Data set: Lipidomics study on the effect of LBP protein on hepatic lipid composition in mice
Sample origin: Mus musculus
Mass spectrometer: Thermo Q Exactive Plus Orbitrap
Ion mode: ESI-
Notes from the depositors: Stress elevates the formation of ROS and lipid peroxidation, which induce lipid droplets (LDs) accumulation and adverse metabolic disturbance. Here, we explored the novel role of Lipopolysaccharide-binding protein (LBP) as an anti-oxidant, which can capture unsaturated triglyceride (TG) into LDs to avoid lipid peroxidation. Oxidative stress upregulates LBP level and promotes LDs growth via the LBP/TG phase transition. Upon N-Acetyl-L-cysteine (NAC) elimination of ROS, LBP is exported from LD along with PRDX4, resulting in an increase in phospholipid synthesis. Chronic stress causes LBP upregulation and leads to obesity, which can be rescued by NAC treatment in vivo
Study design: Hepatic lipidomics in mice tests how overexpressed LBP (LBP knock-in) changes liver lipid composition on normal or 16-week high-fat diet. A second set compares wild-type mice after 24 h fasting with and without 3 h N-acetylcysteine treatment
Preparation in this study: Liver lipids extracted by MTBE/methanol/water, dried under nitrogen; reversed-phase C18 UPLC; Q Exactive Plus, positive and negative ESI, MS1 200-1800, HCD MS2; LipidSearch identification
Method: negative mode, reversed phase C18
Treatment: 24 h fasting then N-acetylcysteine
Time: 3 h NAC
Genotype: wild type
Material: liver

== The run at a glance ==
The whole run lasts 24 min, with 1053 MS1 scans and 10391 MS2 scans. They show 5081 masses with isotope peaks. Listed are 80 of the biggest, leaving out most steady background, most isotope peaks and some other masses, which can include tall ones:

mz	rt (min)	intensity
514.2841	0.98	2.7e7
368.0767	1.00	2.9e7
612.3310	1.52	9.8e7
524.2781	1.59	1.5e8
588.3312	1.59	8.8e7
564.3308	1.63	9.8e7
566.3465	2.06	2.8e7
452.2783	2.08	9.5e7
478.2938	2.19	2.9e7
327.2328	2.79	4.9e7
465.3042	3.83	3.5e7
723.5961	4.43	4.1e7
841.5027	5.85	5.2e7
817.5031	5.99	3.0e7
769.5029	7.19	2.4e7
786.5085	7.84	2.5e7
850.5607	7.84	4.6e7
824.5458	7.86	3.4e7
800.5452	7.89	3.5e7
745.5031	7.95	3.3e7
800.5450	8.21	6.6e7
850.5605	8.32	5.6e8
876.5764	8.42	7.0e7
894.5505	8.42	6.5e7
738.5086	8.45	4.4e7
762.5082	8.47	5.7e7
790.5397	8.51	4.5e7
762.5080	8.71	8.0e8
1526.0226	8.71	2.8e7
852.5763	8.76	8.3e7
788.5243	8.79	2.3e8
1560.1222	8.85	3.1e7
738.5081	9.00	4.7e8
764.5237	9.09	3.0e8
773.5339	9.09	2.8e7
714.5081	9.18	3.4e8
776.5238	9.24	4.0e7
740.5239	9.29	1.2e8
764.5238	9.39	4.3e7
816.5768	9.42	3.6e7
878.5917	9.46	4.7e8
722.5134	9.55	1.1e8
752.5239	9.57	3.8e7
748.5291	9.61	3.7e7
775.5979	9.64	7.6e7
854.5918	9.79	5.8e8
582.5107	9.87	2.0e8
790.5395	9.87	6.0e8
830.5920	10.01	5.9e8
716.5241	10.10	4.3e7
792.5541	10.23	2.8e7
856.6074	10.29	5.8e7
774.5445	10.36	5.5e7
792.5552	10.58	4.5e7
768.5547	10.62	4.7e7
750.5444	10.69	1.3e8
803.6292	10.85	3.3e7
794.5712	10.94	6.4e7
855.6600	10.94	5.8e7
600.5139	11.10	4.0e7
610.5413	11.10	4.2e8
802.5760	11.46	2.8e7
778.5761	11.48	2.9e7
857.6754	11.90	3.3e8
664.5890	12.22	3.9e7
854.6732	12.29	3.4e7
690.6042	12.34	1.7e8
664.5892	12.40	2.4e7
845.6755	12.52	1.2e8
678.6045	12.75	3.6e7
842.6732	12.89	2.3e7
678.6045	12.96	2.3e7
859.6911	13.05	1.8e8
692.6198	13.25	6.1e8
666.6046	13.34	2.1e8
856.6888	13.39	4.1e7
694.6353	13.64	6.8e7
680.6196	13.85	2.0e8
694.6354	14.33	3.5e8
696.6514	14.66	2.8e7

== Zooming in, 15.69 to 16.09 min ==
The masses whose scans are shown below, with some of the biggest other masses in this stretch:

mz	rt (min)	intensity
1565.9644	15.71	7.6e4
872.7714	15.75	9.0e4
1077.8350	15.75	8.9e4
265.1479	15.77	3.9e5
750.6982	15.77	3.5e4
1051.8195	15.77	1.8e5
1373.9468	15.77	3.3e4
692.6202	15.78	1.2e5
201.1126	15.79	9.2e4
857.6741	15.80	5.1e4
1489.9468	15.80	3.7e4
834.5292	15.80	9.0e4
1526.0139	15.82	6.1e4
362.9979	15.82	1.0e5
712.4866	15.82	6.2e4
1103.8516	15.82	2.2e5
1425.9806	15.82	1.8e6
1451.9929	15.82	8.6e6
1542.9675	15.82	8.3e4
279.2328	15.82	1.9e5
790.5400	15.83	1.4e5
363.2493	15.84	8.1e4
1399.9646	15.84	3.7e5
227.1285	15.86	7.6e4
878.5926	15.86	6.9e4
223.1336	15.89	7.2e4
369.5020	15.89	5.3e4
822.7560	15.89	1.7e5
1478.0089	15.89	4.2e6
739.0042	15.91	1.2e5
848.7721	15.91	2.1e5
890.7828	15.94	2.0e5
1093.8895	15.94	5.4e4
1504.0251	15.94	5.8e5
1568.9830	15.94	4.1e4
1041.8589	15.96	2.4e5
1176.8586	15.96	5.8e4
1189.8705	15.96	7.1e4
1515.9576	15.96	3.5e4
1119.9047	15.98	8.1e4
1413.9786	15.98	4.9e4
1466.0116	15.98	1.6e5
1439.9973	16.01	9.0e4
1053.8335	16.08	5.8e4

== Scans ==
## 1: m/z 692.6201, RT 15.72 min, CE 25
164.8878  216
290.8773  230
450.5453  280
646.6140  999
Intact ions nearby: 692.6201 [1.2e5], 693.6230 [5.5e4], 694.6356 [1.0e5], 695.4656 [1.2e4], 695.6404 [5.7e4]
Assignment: Ion formula C43H82NO5-; adduct and structure open. Likely class: Sphingolipids.
Peaks: 646.6140 C42H80NO3- (CH2O2 lost)

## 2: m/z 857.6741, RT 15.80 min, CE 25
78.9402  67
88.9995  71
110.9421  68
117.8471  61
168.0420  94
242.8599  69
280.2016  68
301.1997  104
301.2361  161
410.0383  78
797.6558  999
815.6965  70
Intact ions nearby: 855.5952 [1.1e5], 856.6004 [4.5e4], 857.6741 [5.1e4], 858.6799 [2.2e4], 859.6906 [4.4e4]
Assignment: SM 42:2;O2, C47H93N2O6P, [M+HCOO]-; sphingomyelin by its class-specific fragments. Only the total of carbons and double bonds is known.
Peaks: 797.6558 C46H90N2O6P- (C2H4O2 lost)

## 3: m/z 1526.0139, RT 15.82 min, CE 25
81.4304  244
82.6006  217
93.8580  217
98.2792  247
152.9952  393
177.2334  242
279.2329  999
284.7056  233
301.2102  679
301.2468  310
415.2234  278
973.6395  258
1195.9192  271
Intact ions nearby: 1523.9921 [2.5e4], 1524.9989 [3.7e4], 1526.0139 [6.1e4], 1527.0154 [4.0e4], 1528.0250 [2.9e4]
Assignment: Tentative composition C87H147O17P2-.

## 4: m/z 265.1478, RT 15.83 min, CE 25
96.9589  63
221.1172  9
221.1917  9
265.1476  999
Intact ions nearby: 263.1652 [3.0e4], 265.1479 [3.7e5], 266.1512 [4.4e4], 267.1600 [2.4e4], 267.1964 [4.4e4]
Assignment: C12H25O4S-; most likely C12H26O4S as [M-H]-. No structure assigned.

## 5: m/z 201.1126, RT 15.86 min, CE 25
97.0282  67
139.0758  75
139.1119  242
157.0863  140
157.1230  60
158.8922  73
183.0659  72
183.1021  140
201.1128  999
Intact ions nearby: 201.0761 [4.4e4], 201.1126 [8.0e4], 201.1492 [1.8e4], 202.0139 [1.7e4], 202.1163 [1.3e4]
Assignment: [M-H]- of C10H18O4; a weak lead is Sebacic acid, O=C(O)CCCCCCCCC(=O)O or something close to it.
Ranked candidates for C10H18O4 [M-H]-: Sebacic acid, O=C(O)CCCCCCCCC(=O)O, p=0.34; not listed, p=0.66
Peaks: 139.0758 C8H11O2- (C2H6O2 lost); 139.1119 C9H15O- (CH2O3 lost); 157.0863 C8H13O3- (C2H4O lost); 157.1230 C9H17O2- (CO2 lost); 183.1021 C10H15O3- (H2O lost); 201.1128 precursor

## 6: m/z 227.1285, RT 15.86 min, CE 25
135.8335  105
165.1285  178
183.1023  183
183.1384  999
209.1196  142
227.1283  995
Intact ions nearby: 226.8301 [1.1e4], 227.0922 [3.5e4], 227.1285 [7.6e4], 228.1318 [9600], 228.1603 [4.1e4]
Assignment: Tentatively the lipid FA 12:2;O2 (C12H20O4, [M-H]-).
Peaks: 165.1285 C11H17O- (CH2O3 lost); 183.1023 C10H15O3- (C2H4O lost); 183.1384 C11H19O2- (CO2 lost); 227.1283 precursor

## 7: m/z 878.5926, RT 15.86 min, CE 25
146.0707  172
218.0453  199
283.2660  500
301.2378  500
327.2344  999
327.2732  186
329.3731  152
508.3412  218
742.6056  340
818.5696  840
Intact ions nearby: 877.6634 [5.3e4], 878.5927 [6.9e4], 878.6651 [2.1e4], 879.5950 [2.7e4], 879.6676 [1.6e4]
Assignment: Ion formula C49H85NO10P-; adduct and structure open.

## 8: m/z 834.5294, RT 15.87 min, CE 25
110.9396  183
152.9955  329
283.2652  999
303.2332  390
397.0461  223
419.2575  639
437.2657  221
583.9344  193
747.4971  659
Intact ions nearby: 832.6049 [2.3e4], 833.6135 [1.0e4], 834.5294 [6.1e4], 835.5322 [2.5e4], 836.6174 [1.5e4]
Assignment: Ion formula C46H77NO10P-; adduct and structure open.
Peaks: 152.9955 C3H6O5P-; 303.2332 C20H31O2-; 419.2575 C21H40O6P-; 437.2657 C21H42O7P-; 747.4971 C43H72O8P- (C3H5NO2 lost)

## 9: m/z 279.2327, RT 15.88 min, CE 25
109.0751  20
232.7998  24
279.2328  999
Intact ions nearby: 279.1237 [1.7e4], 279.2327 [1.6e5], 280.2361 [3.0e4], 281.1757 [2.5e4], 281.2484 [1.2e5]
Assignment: Ion formula C18H31O2-; adduct and structure open. May be an in-source fragment.

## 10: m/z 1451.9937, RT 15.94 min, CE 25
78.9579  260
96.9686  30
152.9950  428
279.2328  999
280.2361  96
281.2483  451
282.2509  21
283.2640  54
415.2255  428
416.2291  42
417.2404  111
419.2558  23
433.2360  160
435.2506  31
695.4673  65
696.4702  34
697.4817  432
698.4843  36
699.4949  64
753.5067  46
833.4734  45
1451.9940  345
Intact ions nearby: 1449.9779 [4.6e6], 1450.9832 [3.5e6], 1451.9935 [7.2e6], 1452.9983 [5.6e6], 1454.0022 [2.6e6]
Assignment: Tentative composition C81H145O17P2-.
Peaks: 152.9950 C3H6O5P-; 279.2328 C18H31O2-; 281.2483 C18H33O2-; 283.2640 C18H35O2-; 415.2255 C21H36O6P-; 417.2404 C21H38O6P-; 433.2360 C21H38O7P-; 1451.9940 precursor

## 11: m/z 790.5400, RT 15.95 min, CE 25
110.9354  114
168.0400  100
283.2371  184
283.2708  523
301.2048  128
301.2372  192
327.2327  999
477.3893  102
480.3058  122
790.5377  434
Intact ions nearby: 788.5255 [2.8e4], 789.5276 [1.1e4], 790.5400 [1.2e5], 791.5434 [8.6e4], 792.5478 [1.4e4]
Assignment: C45H77NO8P-; most likely C45H78NO8P as [M-H]-. No structure assigned. Likely class: Glycerophospholipids. This scan alone may not settle the call.
Peaks: 301.2048 C19H27NO2-•; 301.2372 C17H33O4-; 327.2327 C22H31O2-; 790.5377 precursor

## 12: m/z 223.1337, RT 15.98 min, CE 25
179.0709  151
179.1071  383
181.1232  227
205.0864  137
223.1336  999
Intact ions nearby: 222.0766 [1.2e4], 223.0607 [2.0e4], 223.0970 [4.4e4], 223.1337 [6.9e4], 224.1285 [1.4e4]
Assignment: Tentative composition C13H19O3-.
Peaks: 179.0709 C10H11O3- (C3H8 lost); 179.1071 C11H15O2- (C2H4O lost); 181.1232 C11H17O2- (C2H2O lost); 223.1336 precursor

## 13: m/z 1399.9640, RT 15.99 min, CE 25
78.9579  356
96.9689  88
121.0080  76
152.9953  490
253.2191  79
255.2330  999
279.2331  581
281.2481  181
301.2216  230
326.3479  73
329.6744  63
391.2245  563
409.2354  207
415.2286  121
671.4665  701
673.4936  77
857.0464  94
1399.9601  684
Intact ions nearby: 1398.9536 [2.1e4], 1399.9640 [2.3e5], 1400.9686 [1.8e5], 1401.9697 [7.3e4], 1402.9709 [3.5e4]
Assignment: Tentatively the lipid CL 68:4 (C77H142O17P2, [M-H]-).
Peaks: 96.9689 H2O4P-; 152.9953 C3H6O5P-; 255.2330 C16H31O2-; 279.2331 C18H31O2-; 281.2481 C18H33O2-; 391.2245 C19H36O6P-; 409.2354 C19H38O7P-; 415.2286 C28H31O3-; 1399.9601 precursor

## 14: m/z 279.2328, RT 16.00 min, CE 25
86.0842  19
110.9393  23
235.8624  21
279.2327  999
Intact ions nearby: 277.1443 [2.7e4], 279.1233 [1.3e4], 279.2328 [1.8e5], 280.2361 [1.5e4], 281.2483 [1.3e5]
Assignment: Tentative composition C18H31O2-. This ion alone may not settle the call.

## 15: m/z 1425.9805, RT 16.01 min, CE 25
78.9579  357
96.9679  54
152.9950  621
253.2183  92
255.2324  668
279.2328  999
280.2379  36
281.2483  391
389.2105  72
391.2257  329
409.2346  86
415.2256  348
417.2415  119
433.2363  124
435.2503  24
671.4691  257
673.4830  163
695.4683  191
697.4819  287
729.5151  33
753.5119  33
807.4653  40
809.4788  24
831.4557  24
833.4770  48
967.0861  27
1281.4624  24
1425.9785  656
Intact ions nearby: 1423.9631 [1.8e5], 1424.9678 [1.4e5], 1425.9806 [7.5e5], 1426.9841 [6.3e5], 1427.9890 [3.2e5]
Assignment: Tentative composition C79H143O17P2-.
Peaks: 152.9950 C3H6O5P-; 255.2324 C16H31O2-; 279.2328 C18H31O2-; 281.2483 C18H33O2-; 389.2105 C19H34O6P-; 391.2257 C19H36O6P-; 409.2346 C19H38O7P-; 415.2256 C21H36O6P-; 417.2415 C21H38O6P-; 433.2363 C21H38O7P-; 1425.9785 precursor

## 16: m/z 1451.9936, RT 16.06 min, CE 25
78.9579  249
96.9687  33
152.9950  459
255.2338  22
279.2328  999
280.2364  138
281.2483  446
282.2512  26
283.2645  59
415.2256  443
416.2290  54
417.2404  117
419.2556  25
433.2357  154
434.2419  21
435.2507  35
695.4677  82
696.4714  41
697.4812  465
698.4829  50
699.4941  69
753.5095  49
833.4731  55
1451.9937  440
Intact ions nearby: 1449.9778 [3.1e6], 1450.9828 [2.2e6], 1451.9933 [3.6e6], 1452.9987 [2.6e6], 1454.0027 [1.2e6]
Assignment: Tentative composition C81H145O17P2-.
Peaks: 152.9950 C3H6O5P-; 279.2328 C18H31O2-; 281.2483 C18H33O2-; 283.2645 C18H35O2-; 415.2256 C21H36O6P-; 417.2404 C21H38O6P-; 433.2357 C21H38O7P-; 1451.9937 precursor

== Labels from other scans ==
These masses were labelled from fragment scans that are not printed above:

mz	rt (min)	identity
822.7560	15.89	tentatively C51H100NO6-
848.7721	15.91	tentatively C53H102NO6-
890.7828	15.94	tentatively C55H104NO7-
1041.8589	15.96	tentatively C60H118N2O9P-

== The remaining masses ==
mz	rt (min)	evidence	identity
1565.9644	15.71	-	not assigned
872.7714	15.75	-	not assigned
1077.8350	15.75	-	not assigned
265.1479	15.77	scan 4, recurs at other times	probably C12H26O4S [M-H]- (perhaps background, or a peak's tail)
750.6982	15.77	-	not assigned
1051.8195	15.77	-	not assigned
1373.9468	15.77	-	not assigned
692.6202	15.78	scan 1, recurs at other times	C43H82NO5- (perhaps background, or a peak's tail)
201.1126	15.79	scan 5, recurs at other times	tentatively Sebacic acid or an isomer, C10H18O4 [M-H]- (perhaps background, or a peak's tail)
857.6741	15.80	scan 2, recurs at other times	SM 42:2;O2, C47H93N2O6P [M+HCOO]- (perhaps background, or a peak's tail)
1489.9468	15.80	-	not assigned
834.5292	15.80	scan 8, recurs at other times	C46H77NO10P- (perhaps background, or a peak's tail)
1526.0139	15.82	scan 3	tentatively C87H147O17P2-
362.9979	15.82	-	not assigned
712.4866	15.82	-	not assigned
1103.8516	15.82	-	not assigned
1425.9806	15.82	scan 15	tentatively C79H143O17P2-
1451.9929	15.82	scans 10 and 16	tentatively C81H145O17P2-
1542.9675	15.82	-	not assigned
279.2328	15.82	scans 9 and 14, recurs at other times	probably C18H31O2- (perhaps background, or a peak's tail)
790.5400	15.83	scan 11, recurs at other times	probably C45H78NO8P [M-H]- (perhaps background, or a peak's tail)
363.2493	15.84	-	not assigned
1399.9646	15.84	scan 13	tentatively CL 68:4, C77H142O17P2 [M-H]-
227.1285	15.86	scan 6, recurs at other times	tentatively FA 12:2;O2, C12H20O4 [M-H]- (perhaps background, or a peak's tail)
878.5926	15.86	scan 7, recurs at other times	probably C49H85NO10P- (perhaps background, or a peak's tail)
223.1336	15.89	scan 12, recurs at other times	tentatively C13H19O3- (perhaps background, or a peak's tail)
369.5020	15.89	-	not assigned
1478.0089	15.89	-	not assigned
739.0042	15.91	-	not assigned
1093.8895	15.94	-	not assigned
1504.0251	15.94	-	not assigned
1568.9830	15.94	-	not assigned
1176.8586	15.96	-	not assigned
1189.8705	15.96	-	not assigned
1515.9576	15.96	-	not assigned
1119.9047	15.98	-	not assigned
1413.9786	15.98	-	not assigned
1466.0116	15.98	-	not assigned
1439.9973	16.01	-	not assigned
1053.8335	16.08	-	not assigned